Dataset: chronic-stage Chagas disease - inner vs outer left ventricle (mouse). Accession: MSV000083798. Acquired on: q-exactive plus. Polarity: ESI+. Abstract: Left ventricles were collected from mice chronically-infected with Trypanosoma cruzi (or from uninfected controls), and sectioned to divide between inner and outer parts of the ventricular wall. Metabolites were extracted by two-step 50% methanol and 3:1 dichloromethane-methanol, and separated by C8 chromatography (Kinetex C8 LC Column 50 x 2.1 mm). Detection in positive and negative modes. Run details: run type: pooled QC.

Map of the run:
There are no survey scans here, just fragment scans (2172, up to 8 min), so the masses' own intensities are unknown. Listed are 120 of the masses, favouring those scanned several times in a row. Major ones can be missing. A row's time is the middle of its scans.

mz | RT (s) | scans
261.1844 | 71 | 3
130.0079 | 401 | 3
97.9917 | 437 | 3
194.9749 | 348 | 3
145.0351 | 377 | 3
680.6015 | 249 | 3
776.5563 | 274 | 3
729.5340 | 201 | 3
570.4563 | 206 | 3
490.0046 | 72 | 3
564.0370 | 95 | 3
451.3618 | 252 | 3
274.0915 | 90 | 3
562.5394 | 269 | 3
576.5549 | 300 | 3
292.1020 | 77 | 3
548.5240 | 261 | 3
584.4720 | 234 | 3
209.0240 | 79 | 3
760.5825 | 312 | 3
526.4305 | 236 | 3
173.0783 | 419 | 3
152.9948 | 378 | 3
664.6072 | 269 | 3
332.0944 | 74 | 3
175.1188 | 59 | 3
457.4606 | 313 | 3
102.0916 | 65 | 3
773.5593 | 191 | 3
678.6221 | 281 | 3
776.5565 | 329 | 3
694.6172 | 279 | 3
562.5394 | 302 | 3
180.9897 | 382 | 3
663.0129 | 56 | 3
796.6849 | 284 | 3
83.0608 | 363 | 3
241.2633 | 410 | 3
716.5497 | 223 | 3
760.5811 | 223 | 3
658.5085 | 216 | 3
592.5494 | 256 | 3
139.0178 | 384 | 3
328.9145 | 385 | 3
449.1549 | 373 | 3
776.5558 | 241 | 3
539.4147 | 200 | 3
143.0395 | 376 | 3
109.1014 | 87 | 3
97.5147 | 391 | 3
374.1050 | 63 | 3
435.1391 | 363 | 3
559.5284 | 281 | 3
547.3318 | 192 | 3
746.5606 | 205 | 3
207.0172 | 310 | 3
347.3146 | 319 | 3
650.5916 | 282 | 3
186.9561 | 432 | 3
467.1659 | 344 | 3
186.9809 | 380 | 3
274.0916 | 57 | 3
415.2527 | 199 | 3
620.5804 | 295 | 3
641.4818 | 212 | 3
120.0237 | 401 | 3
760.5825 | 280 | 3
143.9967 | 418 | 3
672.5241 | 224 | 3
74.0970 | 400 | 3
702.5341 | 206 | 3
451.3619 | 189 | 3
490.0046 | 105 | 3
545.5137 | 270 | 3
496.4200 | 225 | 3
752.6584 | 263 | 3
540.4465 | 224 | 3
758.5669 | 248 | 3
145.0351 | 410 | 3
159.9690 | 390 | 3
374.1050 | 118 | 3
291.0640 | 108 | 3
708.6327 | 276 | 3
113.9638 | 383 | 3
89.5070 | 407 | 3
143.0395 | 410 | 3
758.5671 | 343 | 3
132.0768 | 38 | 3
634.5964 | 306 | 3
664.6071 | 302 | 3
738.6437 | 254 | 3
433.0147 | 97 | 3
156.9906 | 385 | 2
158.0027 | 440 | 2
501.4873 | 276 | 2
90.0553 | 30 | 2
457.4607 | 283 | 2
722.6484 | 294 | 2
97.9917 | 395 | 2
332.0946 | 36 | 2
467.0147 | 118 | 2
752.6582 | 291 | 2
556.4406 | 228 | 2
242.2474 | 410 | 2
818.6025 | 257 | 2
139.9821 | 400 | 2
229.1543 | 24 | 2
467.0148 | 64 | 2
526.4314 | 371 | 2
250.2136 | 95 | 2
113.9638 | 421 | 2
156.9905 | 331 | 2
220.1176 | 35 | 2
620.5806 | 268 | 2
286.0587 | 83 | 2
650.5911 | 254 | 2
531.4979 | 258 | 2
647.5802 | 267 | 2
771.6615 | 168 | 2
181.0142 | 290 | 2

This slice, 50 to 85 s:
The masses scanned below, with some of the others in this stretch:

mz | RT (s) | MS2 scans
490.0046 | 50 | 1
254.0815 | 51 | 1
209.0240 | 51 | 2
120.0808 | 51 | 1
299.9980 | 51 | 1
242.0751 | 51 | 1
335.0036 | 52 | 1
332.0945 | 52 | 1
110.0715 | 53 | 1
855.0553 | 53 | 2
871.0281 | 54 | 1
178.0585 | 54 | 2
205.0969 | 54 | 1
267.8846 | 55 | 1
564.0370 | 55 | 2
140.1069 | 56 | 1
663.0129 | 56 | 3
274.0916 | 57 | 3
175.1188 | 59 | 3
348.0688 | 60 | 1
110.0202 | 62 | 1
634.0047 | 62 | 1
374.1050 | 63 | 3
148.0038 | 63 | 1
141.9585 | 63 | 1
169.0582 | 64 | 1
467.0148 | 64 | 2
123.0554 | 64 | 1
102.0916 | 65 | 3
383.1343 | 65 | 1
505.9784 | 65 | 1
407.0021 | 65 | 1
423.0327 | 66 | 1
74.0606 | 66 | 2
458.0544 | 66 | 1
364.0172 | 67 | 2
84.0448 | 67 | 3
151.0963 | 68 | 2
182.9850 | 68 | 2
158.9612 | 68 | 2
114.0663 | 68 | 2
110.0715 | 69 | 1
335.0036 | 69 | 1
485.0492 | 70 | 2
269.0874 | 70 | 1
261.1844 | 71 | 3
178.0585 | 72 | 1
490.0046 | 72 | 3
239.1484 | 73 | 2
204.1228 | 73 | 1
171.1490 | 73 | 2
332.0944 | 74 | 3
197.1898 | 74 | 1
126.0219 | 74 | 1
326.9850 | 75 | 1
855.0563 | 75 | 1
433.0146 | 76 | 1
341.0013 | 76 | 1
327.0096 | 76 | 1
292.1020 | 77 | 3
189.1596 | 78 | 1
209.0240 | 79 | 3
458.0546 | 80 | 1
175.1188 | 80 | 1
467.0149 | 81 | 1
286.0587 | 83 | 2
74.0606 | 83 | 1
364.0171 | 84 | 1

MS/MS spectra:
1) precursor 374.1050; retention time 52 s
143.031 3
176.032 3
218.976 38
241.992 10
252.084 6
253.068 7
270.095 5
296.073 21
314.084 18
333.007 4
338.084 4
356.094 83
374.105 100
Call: Level 3: related to the [M+Na]+ ion of N-acetylneuraminate, CC(O)=NC1C(O)CC(O)(C(=O)O)OC1C(O)C(O)CO, with +C2H2O (+42.0106 Da). Formula C13H21NO10, [M+Na]+. The scaffold is a hypothesis.
Assigned peaks:
374.105 precursor
356.094 C13H19NNaO9+ (loss of H2O)
314.084 C11H17NNaO8+ (loss of C2H4O2)
296.073 C11H15NNaO7+ (loss of C2H6O3)
270.095 C10H17NNaO6+
253.068 C10H14NaO6+
252.084 C10H15NNaO5+
176.032 C7H7NNaO3+
143.031 C4H8NaO4+

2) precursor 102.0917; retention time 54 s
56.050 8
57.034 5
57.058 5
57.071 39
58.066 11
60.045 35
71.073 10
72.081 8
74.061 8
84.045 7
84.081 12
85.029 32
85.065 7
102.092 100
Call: Composition C5H12NO+; not identified further.
Assigned peaks:
102.092 precursor
85.065 C5H9O+ (loss of NH3)
84.081 C5H10N+ (loss of H2O)
74.061 C3H8NO+ (loss of C2H4)
72.081 C4H10N+ (loss of CH2O)
60.045 C2H6NO+ (loss of C3H6)
58.066 C3H8N+ (loss of C2H4O)
57.071 C4H9+ (loss of CH3NO)
57.034 C3H5O+ (loss of C2H7N)
56.050 C3H6N+ (loss of C2H6O)

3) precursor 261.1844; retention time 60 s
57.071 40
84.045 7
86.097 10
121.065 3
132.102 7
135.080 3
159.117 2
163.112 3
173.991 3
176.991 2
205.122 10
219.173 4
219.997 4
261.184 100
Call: Precursor loses C4H8 to 205.122. Small ions: 163.112 C11H15O+, 159.117 C12H15+, 121.065 C8H9O+, 86.097 C5H12N+, 57.071 C4H9+. Possible markers: 86.097 (leucine or isoleucine immonium).

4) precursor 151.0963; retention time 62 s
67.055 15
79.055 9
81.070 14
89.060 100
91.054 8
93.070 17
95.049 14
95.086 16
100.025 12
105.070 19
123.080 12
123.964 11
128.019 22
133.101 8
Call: Ion C6H15O4+, likely [M+H]+ of C6H14O4; structure open.

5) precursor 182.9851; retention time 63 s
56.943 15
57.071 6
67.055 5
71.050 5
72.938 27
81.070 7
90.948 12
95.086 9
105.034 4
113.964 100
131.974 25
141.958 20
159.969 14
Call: Reads as inorganic or metal-containing ion.

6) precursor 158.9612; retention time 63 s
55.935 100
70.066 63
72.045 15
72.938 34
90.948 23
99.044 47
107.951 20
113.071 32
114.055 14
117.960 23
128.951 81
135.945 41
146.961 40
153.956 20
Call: Reads as inorganic or metal-containing ion.

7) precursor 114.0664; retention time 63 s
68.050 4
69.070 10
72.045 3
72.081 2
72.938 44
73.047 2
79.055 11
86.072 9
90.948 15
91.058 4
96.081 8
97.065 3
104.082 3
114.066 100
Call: Composition C4H8N3O+; not identified further.

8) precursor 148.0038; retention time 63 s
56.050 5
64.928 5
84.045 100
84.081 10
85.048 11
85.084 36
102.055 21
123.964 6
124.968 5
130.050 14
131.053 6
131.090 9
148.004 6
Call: Tentative composition C2H7NNaO3S+. Another ion of the same compound would help confirm this. Much of the strong signal is not assigned to this ion.

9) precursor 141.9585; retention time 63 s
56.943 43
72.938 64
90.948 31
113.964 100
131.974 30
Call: Reads as inorganic or metal-containing ion.

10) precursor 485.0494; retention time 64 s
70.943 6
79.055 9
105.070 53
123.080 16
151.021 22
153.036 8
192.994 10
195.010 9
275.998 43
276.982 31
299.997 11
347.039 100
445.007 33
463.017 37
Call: Small ions: 123.080 C8H11O+, 105.070 C8H9+, 79.055 C6H7+.

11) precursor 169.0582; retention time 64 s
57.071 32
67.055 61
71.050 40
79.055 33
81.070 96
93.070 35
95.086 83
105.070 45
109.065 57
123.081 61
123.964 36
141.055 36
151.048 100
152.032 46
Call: Composition C5H10N2NaO3+; not identified further. A better scan would help confirm this. Much of the strong signal is not assigned to this ion.

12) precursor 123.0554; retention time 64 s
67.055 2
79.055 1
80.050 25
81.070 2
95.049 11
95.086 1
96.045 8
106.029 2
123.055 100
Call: Tentative: Nicotinamide (C6H6N2O, [M+H]+), NC(=O)c1cccnc1, or a close isomer. The isomer Isonicotinamide (NC(=O)c1ccncc1) fits about as well.
Assigned peaks:
123.055 precursor
106.029 C6H4NO+ (loss of NH3)
96.045 C5H6NO+ (loss of HCN)
80.050 C5H6N+ (loss of HNCO)

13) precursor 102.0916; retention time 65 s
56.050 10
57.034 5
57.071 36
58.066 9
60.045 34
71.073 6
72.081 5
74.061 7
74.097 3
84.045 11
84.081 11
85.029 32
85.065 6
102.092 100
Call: Composition C5H12NO+; not identified further.
Assigned peaks:
102.092 precursor
85.065 C5H9O+ (loss of NH3)
84.081 C5H10N+ (loss of H2O)
74.097 C4H12N+ (loss of CO)
74.061 C3H8NO+ (loss of C2H4)
72.081 C4H10N+ (loss of CH2O)
60.045 C2H6NO+ (loss of C3H6)
58.066 C3H8N+ (loss of C2H4O)
57.071 C4H9+ (loss of CH3NO)
57.034 C3H5O+ (loss of C2H7N)
56.050 C3H6N+ (loss of C2H6O)

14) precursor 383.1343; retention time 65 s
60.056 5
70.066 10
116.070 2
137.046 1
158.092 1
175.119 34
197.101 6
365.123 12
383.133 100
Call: Small ions: 116.070 C5H10NO2+, 70.066 C4H8N+. Possible markers: 70.066 (proline immonium).

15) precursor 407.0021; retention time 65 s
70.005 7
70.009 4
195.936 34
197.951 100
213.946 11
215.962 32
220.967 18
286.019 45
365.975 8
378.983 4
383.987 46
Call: Reads as inorganic or metal-containing ion.

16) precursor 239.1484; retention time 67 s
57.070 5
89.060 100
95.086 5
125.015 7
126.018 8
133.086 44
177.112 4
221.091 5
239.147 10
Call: Likely pentaethylene glycol, OCCOCCOCCOCCOCCO or a close isomer (C10H22O6, [M+H]+).
Possible structures for C10H22O6 [M+H]+ (probability):
pentaethylene glycol, OCCOCCOCCOCCOCCO: 0.44
not listed: 0.56
Assigned peaks:
239.147 precursor
177.112 C8H17O4+ (loss of C2H6O2)
95.086 C7H11+
89.060 C4H9O2+
57.070 C4H9+

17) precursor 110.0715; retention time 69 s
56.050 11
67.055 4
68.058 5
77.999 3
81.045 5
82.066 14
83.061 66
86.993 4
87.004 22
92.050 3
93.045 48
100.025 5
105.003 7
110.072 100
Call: Ion C5H8N3+, likely [M+H]+ of C5H7N3; structure open.
Possible structures for C5H7N3 [M+H]+ (probability):
2-(1H-imidazol-5-yl)ethenamine, NC=Cc1cnc[nH]1: 0.16
not listed: 0.84
Assigned peaks:
110.072 precursor
93.045 C5H5N2+ (loss of NH3)
83.061 C4H7N2+ (loss of HCN)
81.045 C4H5N2+ (loss of CH3N)
56.050 C3H6N+ (loss of C2H2N2)

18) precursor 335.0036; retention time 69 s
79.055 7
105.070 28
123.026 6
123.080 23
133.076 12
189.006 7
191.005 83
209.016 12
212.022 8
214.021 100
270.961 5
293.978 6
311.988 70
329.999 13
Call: Reads as calcium adduct ion (CaC15H9N3O2S+).

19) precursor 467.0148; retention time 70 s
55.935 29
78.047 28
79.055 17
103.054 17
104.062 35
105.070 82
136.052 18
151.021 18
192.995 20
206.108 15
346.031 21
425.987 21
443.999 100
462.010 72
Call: Reads as iron adduct ion (FeC17H17NO11+).

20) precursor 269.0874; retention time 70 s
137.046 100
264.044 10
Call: Tentatively Inosine, O=c1nc[nH]c2c1ncn2C1OC(CO)C(O)C1O (C10H12N4O5, [M+H]+).
Possible structures for C10H12N4O5 [M+H]+ (probability):
Inosine, O=c1nc[nH]c2c1ncn2C1OC(CO)C(O)C1O: 0.68
Allopurinol riboside, OCC1OC(n2ncc3c(O)ncnc32)C(O)C1O: 0.06
not listed: 0.26
Assigned peaks:
137.046 C5H5N4O+

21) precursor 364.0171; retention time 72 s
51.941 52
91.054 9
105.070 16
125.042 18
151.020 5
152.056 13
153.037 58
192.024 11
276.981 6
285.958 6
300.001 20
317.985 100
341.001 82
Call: Precursor loses CH2O2 + H2O to 300.001. Small ions: 105.070 C8H9+, 91.054 C7H7+.

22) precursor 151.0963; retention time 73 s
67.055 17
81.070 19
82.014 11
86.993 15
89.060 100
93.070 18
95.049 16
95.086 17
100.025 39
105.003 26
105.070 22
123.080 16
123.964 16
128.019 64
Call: Tentatively Triethylene glycol, OCCOCCOCCO (C6H14O4, [M+H]+). Much of the strong signal is not assigned to this ion.

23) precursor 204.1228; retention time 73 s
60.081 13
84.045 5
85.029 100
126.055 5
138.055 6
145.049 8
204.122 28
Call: Acetylcarnitine, C9H17NO4, [M+H]+, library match (level 2). SMILES CC(=O)OC(CC(=O)[O-])C[N+](C)(C)C.
Assigned peaks:
204.122 precursor
145.049 C6H9O4+ (loss of C3H9N)
85.029 C4H5O2+ acylcarnitine marker
60.081 C3H10N+ protonated trimethylamine

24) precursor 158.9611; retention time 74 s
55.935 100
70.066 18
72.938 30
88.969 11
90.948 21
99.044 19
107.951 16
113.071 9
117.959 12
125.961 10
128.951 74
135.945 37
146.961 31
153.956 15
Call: Reads as inorganic or metal-containing ion.

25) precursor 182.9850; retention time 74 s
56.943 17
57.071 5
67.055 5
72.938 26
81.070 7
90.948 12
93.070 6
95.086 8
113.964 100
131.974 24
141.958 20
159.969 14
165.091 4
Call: Reads as inorganic or metal-containing ion.

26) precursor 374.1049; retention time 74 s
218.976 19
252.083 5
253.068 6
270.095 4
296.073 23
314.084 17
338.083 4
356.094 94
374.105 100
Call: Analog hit: N-acetylneuraminate | CC(O)=NC1C(O)CC(O)(C(=O)O)OC1C(O)C(O)CO | [M+Na]+ | delta +42.0106 | +C2H2O. So [M+Na]+ of C13H21NO10. Reads as an acetyl group added. The formula is firmer than the structure.
Assigned peaks:
374.105 precursor
356.094 C13H19NNaO9+ (loss of H2O)
314.084 C11H17NNaO8+ (loss of C2H4O2)
296.073 C11H15NNaO7+ (loss of C2H6O3)
270.095 C10H17NNaO6+
253.068 C10H14NaO6+
252.083 C10H15NNaO5+

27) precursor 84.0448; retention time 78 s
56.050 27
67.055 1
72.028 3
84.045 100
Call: Precursor loses CO to 56.050. Small ions: 56.050 C3H6N+.

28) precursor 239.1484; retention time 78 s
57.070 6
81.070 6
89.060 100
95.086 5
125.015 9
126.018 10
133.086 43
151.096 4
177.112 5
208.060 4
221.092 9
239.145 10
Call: Likely pentaethylene glycol, OCCOCCOCCOCCOCCO or a close isomer (C10H22O6, [M+H]+).
Possible structures for C10H22O6 [M+H]+ (probability):
pentaethylene glycol, OCCOCCOCCOCCOCCO: 0.43
not listed: 0.57
Assigned peaks:
177.112 C8H17O4+ (loss of C2H6O2)
151.096 C6H15O4+ (loss of C4H8O2)
95.086 C7H11+
89.060 C4H9O2+
81.070 C6H9+
57.070 C4H9+

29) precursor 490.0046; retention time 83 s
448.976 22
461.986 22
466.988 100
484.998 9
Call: Reads as inorganic or metal-containing ion.

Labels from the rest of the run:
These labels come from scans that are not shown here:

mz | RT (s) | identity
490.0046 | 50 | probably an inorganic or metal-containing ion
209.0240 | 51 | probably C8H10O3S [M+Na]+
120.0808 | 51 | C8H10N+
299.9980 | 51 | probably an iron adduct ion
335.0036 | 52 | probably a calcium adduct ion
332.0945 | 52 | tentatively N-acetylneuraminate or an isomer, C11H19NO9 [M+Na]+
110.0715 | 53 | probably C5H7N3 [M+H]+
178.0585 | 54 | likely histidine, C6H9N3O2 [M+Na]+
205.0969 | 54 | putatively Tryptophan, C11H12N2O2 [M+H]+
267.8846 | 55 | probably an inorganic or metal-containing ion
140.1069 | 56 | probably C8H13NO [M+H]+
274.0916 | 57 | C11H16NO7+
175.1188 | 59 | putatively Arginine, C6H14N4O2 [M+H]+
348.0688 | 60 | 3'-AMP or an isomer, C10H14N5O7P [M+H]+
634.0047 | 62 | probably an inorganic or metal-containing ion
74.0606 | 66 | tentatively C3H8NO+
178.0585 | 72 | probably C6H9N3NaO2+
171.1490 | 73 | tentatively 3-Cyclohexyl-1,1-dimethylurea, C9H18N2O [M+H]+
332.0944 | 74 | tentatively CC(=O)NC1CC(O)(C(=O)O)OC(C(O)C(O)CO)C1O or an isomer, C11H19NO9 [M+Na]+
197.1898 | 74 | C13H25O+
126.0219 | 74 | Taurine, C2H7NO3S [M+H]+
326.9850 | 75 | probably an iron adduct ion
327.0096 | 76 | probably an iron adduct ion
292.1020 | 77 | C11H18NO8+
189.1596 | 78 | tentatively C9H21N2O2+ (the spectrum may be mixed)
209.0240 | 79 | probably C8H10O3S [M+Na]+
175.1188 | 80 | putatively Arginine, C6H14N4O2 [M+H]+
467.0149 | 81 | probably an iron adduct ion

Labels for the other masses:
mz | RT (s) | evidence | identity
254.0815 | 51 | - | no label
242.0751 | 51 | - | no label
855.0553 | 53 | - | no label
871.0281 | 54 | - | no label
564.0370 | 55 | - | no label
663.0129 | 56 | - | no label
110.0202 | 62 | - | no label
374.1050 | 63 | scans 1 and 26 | probably C13H21NO10 [M+Na]+
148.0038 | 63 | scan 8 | tentatively C2H7NNaO3S+ (the spectrum may be mixed)
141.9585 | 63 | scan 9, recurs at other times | probably an inorganic or metal-containing ion (perhaps background, or a peak's tail)
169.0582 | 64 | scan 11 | probably C5H10N2NaO3+ (the spectrum may be mixed)
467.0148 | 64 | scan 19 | probably an iron adduct ion
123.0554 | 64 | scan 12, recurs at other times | tentatively Nicotinamide or an isomer, C6H6N2O [M+H]+ (perhaps background, or a peak's tail)
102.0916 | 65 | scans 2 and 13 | C5H12NO+
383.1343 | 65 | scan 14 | no label
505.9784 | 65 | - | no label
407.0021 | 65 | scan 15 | probably an inorganic or metal-containing ion
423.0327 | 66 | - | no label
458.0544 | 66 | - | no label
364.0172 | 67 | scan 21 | no label
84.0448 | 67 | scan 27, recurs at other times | no label (perhaps background, or a peak's tail)
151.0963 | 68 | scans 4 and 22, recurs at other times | tentatively Triethylene glycol, C6H14O4 [M+H]+ (the spectrum may be mixed), usually a lab contaminant (perhaps background, or a peak's tail)
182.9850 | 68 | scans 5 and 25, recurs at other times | probably an inorganic or metal-containing ion (perhaps background, or a peak's tail)
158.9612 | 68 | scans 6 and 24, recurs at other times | probably an inorganic or metal-containing ion (perhaps background, or a peak's tail)
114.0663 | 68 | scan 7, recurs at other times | probably C4H8N3O+ (perhaps background, or a peak's tail)
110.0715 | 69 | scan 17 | probably C5H7N3 [M+H]+
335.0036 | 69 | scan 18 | probably a calcium adduct ion
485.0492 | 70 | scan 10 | no label
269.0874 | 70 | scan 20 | tentatively Inosine, C10H12N4O5 [M+H]+
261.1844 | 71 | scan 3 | no label
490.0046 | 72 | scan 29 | probably an inorganic or metal-containing ion
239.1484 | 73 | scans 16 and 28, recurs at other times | likely pentaethylene glycol or an isomer, C10H22O6 [M+H]+, usually a lab contaminant (perhaps background, or a peak's tail)
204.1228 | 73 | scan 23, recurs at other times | putatively Acetylcarnitine, C9H17NO4 [M+H]+ (perhaps background, or a peak's tail)
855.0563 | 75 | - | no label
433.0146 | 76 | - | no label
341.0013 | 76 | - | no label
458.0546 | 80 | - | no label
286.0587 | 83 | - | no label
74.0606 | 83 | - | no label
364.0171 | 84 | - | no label